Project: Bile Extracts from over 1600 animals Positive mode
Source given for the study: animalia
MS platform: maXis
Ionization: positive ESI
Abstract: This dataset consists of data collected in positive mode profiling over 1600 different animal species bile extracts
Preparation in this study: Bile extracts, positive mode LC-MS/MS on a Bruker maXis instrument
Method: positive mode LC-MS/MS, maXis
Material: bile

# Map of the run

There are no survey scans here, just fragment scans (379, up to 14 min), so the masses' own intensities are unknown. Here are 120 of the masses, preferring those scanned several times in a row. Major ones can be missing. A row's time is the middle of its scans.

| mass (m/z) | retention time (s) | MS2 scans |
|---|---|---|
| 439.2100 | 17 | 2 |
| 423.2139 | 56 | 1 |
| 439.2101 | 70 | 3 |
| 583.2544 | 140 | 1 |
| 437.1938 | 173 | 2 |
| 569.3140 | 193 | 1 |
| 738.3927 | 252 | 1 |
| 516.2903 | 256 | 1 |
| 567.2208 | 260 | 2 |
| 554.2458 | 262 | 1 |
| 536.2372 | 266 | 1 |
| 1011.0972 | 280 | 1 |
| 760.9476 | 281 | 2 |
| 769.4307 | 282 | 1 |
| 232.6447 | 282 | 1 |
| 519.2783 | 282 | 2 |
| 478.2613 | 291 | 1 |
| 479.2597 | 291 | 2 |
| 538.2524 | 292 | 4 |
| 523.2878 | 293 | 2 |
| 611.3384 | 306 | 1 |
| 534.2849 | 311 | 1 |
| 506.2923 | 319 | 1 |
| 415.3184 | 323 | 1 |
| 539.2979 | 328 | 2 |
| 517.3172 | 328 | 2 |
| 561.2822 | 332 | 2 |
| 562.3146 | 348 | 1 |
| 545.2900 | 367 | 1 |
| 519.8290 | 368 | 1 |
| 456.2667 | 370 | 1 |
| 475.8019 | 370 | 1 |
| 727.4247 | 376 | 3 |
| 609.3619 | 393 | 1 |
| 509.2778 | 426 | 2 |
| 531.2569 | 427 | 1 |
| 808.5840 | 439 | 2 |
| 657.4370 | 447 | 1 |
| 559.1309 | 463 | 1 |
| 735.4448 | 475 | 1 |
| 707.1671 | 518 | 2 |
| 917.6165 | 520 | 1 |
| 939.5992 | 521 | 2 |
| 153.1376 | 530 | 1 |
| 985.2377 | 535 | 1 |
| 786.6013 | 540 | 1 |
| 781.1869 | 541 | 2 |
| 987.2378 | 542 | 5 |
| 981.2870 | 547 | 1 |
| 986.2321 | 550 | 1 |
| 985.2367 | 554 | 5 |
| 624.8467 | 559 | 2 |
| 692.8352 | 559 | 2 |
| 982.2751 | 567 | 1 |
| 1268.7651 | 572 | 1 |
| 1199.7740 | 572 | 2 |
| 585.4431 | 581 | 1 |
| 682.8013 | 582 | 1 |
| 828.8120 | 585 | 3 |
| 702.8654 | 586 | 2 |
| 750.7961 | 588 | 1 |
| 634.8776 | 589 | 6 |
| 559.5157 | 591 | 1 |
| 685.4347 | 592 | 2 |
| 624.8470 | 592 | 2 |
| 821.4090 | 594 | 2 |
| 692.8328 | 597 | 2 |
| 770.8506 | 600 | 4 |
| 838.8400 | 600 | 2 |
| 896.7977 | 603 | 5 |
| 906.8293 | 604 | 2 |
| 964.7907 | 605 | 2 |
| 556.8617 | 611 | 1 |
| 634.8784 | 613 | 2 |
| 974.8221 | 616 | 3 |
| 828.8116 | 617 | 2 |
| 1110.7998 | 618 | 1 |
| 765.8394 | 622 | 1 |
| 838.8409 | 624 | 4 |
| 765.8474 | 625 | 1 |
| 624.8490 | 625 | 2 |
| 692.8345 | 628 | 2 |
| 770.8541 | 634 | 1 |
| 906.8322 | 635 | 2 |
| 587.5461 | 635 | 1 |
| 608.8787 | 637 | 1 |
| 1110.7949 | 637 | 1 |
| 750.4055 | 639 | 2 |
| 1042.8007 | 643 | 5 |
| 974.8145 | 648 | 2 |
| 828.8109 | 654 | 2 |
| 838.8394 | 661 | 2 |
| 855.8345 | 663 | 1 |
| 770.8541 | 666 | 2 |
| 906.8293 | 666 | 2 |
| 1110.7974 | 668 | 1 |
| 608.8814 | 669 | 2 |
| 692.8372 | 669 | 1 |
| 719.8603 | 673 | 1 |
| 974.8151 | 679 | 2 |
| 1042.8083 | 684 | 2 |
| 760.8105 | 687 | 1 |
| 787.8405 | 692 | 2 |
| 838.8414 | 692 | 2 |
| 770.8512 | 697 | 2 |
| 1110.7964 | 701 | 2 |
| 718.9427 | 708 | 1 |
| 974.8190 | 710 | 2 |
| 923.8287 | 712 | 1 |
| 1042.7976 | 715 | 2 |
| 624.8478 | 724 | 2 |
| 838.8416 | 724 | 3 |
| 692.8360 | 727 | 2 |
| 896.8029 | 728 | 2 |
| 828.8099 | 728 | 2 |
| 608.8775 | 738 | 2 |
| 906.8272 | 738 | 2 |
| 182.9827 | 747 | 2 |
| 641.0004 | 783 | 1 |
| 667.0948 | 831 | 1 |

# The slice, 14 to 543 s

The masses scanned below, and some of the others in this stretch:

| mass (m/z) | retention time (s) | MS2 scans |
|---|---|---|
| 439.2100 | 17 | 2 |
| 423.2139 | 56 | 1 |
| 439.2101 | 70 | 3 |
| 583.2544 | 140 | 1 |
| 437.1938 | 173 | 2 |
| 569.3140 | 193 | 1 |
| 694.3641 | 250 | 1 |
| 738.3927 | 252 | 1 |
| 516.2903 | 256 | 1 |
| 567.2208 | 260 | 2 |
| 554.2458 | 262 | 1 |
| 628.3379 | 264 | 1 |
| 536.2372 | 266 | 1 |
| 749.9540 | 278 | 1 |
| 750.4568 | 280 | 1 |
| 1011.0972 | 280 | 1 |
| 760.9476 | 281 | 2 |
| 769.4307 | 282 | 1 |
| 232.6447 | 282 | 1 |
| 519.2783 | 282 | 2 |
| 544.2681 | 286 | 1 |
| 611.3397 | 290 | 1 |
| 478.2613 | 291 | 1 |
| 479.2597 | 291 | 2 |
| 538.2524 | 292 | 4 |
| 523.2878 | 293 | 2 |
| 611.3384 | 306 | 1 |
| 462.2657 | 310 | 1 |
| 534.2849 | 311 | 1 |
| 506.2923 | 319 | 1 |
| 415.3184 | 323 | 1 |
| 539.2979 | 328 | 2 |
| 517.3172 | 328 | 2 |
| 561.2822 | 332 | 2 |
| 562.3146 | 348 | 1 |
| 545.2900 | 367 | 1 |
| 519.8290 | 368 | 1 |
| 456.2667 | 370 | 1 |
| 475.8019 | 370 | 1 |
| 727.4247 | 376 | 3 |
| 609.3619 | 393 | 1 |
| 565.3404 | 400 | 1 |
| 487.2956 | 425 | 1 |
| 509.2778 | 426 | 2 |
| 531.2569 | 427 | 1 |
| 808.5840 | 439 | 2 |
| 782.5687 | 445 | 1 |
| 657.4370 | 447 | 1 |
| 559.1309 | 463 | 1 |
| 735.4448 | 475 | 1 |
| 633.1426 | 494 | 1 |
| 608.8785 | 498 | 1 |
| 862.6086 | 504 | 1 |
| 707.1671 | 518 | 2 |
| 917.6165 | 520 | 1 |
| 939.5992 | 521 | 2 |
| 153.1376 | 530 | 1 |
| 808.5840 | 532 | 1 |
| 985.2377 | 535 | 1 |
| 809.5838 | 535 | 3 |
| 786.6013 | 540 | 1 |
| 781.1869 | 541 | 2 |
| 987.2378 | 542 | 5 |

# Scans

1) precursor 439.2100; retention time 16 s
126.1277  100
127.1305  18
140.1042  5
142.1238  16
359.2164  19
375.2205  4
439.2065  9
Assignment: By mass alone: 142.1238 C8H16NO+, 126.1277 C8H16N+.

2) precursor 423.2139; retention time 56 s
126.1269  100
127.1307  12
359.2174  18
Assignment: [M+H]+ of C18H34N2O7S; best candidate, uncertain: Lincomycin sulfoxide, CCCC1CC(C(=O)NC(C(C)O)C2OC([S+](C)[O-])C(O)C(O)C2O)N(C)C1. Likely class: Carboxylic acids and derivatives.
Assigned peaks:
126.1269 C8H16N+
359.2174 C17H31N2O6+ loss of CH4OS
Chance of each structure for C18H34N2O7S [M+H]+:
Lincomycin sulfoxide, CCCC1CC(C(=O)NC(C(C)O)C2OC([S+](C)[O-])C(O)C(O)C2O)N(C)C1, p=0.51
CCCC1CC(NC(=O)C(C(C)O)C2OC([S+](C)[O-])C(O)C(O)C2O)N(C)C1, p=0.04
other, p=0.45

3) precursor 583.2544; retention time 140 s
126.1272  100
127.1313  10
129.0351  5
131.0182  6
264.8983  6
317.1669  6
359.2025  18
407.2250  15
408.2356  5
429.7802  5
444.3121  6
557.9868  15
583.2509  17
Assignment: Precursor loses C6H8O6 to 407.2250. By mass alone: 126.1272 C8H16N+.

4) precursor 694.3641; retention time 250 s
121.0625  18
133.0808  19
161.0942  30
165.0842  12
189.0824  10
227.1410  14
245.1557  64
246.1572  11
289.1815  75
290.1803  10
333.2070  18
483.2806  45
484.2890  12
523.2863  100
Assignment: Ion C40H46F2N7O2+; neutral C40H45F2N7O2, RDBE 21; structure open.
Assigned peaks:
133.0808 C7H11F2+
165.0842 C6H11F2N2O+
245.1557 C11H19F2N4+
290.1803 C12H22F2N5O+

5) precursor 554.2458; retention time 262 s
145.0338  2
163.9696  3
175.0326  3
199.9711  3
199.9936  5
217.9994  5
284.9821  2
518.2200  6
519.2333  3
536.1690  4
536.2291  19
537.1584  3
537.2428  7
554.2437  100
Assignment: Best ion formula, uncertain: C29H36N3O8+. This scan alone may not settle the call.

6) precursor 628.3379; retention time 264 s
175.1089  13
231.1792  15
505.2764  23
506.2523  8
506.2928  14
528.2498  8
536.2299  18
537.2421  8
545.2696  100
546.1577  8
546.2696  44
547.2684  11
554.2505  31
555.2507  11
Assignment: Best ion formula, uncertain: C31H51N2O9S+. What was isolated is the M+1 isotope of that ion.

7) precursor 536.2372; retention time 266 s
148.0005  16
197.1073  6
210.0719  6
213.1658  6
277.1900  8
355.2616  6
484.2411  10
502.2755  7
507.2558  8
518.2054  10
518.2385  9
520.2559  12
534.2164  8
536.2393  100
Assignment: Best ion formula, uncertain: C26H43KNO6S+. This ion alone may not settle the call.
Assigned peaks:
148.0005 C2H7KNO4+
210.0719 C9H17KNS+
213.1658 C13H25S+
277.1900 C16H30KO+
484.2411 C26H39KNO5+
536.2393 precursor

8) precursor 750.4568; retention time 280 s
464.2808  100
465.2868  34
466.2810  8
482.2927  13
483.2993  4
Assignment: Formula candidates: C37H69NO12P+ 0.08.

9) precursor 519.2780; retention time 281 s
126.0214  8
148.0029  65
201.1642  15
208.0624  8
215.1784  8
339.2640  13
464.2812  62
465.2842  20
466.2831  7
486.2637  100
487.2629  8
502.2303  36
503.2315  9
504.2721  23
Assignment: Best ion formula, uncertain: C27H44NaO6S+. This ion alone may not settle the call. Some main peaks are unassigned, so the spectrum may be mixed.

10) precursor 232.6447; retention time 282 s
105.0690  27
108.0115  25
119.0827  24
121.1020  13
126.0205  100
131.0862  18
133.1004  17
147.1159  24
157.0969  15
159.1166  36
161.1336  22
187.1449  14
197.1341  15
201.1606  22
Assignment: Unknown.

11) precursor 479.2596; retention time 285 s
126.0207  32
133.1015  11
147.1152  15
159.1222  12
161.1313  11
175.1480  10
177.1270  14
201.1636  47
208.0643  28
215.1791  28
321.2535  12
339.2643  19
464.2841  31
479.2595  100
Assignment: Best ion formula, uncertain: C26H40NO5S+. What was isolated is the M+1 isotope of that ion.

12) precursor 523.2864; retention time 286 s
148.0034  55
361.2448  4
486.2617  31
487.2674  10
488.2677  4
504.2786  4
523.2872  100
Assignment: [M+Na]+ of C26H45NO6S; probably Taurodeoxycholic acid, CC(CCC(=O)NCCS(=O)(=O)O)C1CCC2C3CCC4CC(O)CCC4(C)C3CC(O)C12C or a near isomer. Likely class: Steroids and steroid derivatives. What was isolated is the M+1 isotope of that ion.

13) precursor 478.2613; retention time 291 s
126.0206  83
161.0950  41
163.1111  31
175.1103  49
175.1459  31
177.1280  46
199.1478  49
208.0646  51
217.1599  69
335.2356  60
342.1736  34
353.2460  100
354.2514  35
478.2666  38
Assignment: Ion C26H40NO5S+, likely [M+H]+ of C26H39NO5S; structure open. Likely class: Steroids and steroid derivatives.
Assigned peaks:
126.0206 C2H8NO3S+
161.0950 C11H13O+
163.1111 C11H15O+
175.1103 C12H15O+
177.1280 C12H17O+
199.1478 C15H19+
208.0646 C7H14NO4S+
335.2356 C24H31O+
342.1736 C17H28NO4S+
353.2460 C24H33O2+
478.2666 precursor
Chance of each structure:
CC(CCC(=O)NCCS(=O)(=O)O)C1CCC2C3C=CC4=CC(=O)CCC4(C)C3CCC12C as [M+H]+ (in silico), p=0.17
CC(CCC(=O)NCCS(=O)(=O)O)C1CCC2C3C(O)CC4=CC(=O)CCC4(C)C3CCC12C as [M+H-H2O]+, p=0.06
other, p=0.77

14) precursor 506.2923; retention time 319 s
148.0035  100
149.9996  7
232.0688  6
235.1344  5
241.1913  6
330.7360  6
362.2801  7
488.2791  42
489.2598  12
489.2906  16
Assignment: Ion C26H45NNaO5S+, likely [M+Na]+ of C26H45NO5S; structure open.
Assigned peaks:
488.2791 C26H43NNaO4S+ loss of H2O
489.2598 C26H42NaO5S+ loss of NH3
Chance of each structure for C26H45NO5S [M+Na]+:
CC(CCC(=O)NCCS(=O)(=O)O)C1CCC2C3C(O)CC4CCCCC4(C)C3CCC12C, p=0.08
CC(CCC(=O)NCCS(=O)(=O)O)C1CCC2C3CCC4CC(O)CCC4(C)C3CC(C)C12, p=0.04
other, p=0.88

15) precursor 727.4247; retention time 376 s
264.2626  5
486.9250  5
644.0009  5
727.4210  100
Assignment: Best ion formula, uncertain: C37H60N4NaO9+. This ion alone may not settle the call.

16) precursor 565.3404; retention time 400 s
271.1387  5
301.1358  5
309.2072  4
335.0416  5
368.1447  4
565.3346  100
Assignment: Ion C29H51NNaO6S+, likely [M+Na]+ of C29H51NO6S; structure open. What was isolated is the M+1 isotope of that ion.

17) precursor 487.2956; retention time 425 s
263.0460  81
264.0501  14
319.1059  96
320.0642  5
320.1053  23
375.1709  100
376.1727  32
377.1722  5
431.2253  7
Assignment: [M+H]+ of C29H43O4P; best candidate, uncertain: CC(C)(C)c1cc2c(c(C(C)(C)C)c1)OP(=O)(O)Oc1c(cc(C(C)(C)C)cc1C(C)(C)C)C2. This scan alone may not settle the call.
Assigned peaks:
263.0460 C13H12O4P+
319.1059 C17H20O4P+
375.1709 C21H28O4P+
Chance of each structure for C29H43O4P [M+H]+:
CC(C)(C)c1cc2c(c(C(C)(C)C)c1)OP(=O)(O)Oc1c(cc(C(C)(C)C)cc1C(C)(C)C)C2, p=0.53
other, p=0.47

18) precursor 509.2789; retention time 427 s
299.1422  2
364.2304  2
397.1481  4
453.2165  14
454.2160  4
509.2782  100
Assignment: Elutes with scan 17, and the two masses fit one molecule, C29H43O4P, as [M+H]+ there and [M+Na]+ here. [M+Na]+ of C29H43O4P; best candidate, uncertain: CC(C)(C)c1cc2c(c(C(C)(C)C)c1)OP(=O)(O)Oc1c(cc(C(C)(C)C)cc1C(C)(C)C)C2. This ion alone may not settle the call.
Assigned peaks:
453.2165 C25H35NaO4P+ loss of C4H8
509.2782 precursor

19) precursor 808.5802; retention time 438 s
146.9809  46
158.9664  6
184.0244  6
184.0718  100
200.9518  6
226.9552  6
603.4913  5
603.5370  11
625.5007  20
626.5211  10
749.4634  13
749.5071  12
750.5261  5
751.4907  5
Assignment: Ion C46H83NO8P+, likely [M+H]+ of C46H82NO8P; structure open. Likely class: Glycerophospholipids. This scan alone may not settle the call.
Assigned peaks:
184.0244 C7H6NO5+
184.0718 C5H15NO4P+
603.4913 C38H68O3P+
603.5370 C39H71O4+
626.5211 C37H73NO4P+
749.5071 C43H74O8P+ loss of C3H9N

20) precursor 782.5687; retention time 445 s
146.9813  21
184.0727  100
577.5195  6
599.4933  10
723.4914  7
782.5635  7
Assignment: The ion is C42H82NNaO8P+. Likely class: Glycerophospholipids.
Assigned peaks:
146.9813 C2H5NaO4P+
723.4914 C39H73NaO8P+ loss of C3H9N
782.5635 precursor

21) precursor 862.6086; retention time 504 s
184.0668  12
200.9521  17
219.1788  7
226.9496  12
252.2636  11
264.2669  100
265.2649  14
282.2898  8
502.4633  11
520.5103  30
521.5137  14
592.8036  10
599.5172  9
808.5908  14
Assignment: A weak lead: PC 42:7, C50H86NO8P, [M+H]+. What was isolated is the M+2 isotope of that ion.

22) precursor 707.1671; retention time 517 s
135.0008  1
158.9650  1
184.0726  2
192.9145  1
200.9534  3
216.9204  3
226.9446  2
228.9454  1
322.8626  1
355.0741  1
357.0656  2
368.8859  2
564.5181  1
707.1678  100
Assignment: Reads as siloxane background ion. This scan alone may not settle the call.

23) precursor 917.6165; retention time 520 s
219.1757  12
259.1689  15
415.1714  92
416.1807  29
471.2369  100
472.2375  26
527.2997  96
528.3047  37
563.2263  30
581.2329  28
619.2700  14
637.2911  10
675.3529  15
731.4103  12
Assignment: [M+H]+ of C56H84O10; best candidate, uncertain: CC(C)(C)c1cc(CCC(=O)OCC(CO)(COC(=O)CCc2cc(C(C)(C)C)c(O)c(C(C)(C)C)c2)COC(=O)CCc2cc(C(C)(C)C)c(O)c(C(C)(C)C)c2)cc(C(C)(C)C)c1O. This scan alone may not settle the call.
Assigned peaks:
219.1757 C15H23O+
259.1689 C17H23O2+
471.2369 C27H35O7+
527.2997 C31H43O7+
563.2263 C32H35O9+
581.2329 C32H37O10+
675.3529 C40H51O9+
731.4103 C44H59O9+
Chance of each structure for C56H84O10 [M+H]+:
CC(C)(C)c1cc(CCC(=O)OCC(CO)(COC(=O)CCc2cc(C(C)(C)C)c(O)c(C(C)(C)C)c2)COC(=O)CCc2cc(C(C)(C)C)c(O)c(C(C)(C)C)c2)cc(C(C)(C)C)c1O, p=0.68
other, p=0.32

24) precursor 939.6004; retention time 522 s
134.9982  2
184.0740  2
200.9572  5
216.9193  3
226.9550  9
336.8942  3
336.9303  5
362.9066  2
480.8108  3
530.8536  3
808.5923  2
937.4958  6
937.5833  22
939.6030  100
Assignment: Comes out with scan 23, and together they fit one molecule, C56H84O10, as [M+H]+ there and [M+Na]+ here. From this scan alone: Best ion formula, uncertain: C51H88O13P+. This scan alone may not settle the call.

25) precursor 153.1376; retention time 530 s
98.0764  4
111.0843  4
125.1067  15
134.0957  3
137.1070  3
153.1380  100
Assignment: The ion is C9H17N2+.
Assigned peaks:
125.1067 C7H13N2+ loss of C2H4
137.1070 C8H13N2+ loss of CH4
153.1380 precursor

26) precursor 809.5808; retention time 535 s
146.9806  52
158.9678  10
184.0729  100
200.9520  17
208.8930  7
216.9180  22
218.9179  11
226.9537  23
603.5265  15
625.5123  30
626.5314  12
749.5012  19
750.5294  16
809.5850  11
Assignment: Best ion formula, uncertain: C46H83NO8P+. What was isolated is the M+1 isotope of that ion.

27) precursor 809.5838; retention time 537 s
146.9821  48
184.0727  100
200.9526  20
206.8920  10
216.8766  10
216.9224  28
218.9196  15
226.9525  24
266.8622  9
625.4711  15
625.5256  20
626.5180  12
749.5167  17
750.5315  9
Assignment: Ion C45H82N2O8P+, likely [M+NH4]+ of C45H78NO8P; structure open. This scan alone may not settle the call.
Assigned peaks:
184.0727 C5H15NO4P+

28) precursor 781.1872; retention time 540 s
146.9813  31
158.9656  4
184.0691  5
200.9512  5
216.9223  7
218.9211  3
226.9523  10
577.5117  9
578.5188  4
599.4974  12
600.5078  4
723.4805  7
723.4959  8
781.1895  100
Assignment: Reads as siloxane background ion. This scan alone may not settle the call.

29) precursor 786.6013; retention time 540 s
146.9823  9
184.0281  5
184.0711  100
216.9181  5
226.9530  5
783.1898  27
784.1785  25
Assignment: The ion is C44H85NO8P+. Likely class: Glycerophospholipids.

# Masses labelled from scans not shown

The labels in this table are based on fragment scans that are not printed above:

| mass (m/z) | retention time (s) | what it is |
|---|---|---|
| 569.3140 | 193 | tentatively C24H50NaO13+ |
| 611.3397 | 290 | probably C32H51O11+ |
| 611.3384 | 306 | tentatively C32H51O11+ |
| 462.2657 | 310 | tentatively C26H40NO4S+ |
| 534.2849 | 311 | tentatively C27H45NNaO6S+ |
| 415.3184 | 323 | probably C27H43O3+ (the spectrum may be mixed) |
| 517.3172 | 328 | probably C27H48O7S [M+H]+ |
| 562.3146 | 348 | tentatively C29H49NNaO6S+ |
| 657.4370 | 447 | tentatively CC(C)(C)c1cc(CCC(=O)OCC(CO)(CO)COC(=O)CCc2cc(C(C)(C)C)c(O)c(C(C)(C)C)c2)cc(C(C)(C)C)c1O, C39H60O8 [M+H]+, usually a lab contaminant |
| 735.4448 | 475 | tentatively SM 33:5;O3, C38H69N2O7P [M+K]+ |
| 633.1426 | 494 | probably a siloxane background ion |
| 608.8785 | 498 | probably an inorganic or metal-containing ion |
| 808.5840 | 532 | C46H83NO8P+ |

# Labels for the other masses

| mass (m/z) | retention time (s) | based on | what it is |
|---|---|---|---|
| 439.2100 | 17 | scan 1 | no label |
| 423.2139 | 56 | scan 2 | tentatively Lincomycin sulfoxide, C18H34N2O7S [M+H]+ |
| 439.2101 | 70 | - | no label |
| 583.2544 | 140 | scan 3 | no label |
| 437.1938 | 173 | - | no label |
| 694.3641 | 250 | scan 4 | C40H46F2N7O2+ |
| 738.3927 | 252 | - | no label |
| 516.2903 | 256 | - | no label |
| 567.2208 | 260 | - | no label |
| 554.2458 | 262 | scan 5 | tentatively C29H36N3O8+ |
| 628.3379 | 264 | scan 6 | perhaps an isotope peak of C31H51N2O9S+ |
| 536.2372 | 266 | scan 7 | tentatively C26H43KNO6S+ |
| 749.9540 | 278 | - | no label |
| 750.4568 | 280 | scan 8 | no label |
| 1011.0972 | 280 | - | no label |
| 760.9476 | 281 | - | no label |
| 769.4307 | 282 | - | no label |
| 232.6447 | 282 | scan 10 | no label |
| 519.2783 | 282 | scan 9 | tentatively C27H44NaO6S+ (the spectrum may be mixed) |
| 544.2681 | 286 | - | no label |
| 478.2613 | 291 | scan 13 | probably C26H39NO5S [M+H]+ |
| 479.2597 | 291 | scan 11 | perhaps an isotope peak of C26H40NO5S+ |
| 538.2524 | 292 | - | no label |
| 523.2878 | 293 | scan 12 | perhaps an isotope peak of C26H45NNaO6S+ |
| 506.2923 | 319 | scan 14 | probably C26H45NO5S [M+Na]+ |
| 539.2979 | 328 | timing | probably [M+Na]+ of the molecule that gives 517.3172 (C27H48O7S) |
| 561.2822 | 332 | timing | probably [M+2Na-H]+ of the molecule that gives 517.3172 (C27H48O7S) |
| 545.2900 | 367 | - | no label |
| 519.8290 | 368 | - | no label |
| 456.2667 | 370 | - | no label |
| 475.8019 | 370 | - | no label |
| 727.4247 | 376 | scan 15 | tentatively C37H60N4NaO9+ |
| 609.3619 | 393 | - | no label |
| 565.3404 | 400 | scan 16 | perhaps an isotope peak of C29H51NNaO6S+ |
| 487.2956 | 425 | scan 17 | tentatively CC(C)(C)c1cc2c(c(C(C)(C)C)c1)OP(=O)(O)Oc1c(cc(C(C)(C)C)cc1C(C)(C)C)C2, C29H43O4P [M+H]+, usually a lab contaminant |
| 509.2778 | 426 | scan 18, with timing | probably [M+Na]+ of the molecule that gives 487.2956 (C29H43O4P), usually a lab contaminant |
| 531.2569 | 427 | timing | probably [M+2Na-H]+ of the molecule that gives 487.2956 (C29H43O4P), usually a lab contaminant |
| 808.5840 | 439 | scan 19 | probably C46H82NO8P [M+H]+ |
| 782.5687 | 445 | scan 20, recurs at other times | C42H82NNaO8P+ (perhaps background, or a peak's tail) |
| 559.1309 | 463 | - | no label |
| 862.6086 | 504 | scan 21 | perhaps an isotope peak of C50H87NO8P+ |
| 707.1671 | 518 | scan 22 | probably a siloxane background ion |
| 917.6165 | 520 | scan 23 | tentatively CC(C)(C)c1cc(CCC(=O)OCC(CO)(COC(=O)CCc2cc(C(C)(C)C)c(O)c(C(C)(C)C)c2)COC(=O)CCc2cc(C(C)(C)C)c(O)c(C(C)(C)C)c2)cc(C(C)(C)C)c1O, C56H84O10 [M+H]+, usually a lab contaminant |
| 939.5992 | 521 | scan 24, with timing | tentatively C51H88O13P+, though it may just be [M+Na]+ of the molecule that gives 917.6165 (C56H84O10), usually a lab contaminant |
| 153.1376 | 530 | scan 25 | C9H17N2+ |
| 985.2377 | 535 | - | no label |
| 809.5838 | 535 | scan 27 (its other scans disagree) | probably C45H78NO8P [M+NH4]+ |
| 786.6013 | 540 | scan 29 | C44H85NO8P+ |
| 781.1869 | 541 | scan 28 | probably a siloxane background ion |
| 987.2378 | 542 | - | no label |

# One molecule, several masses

- At 328 s, 3 masses probably come from one molecule, C27H48O7S: 517.3172 [M+H]+, 539.2979 [M+Na]+ and 561.2822 [M+2Na-H]+.
- At 425 s, 3 masses probably come from one molecule, tentatively CC(C)(C)c1cc2c(c(C(C)(C)C)c1)OP(=O)(O)Oc1c(cc(C(C)(C)C)cc1C(C)(C)C)C2 (C29H43O4P), usually a lab contaminant: 487.2956 [M+H]+, 509.2778 [M+Na]+ and 531.2569 [M+2Na-H]+.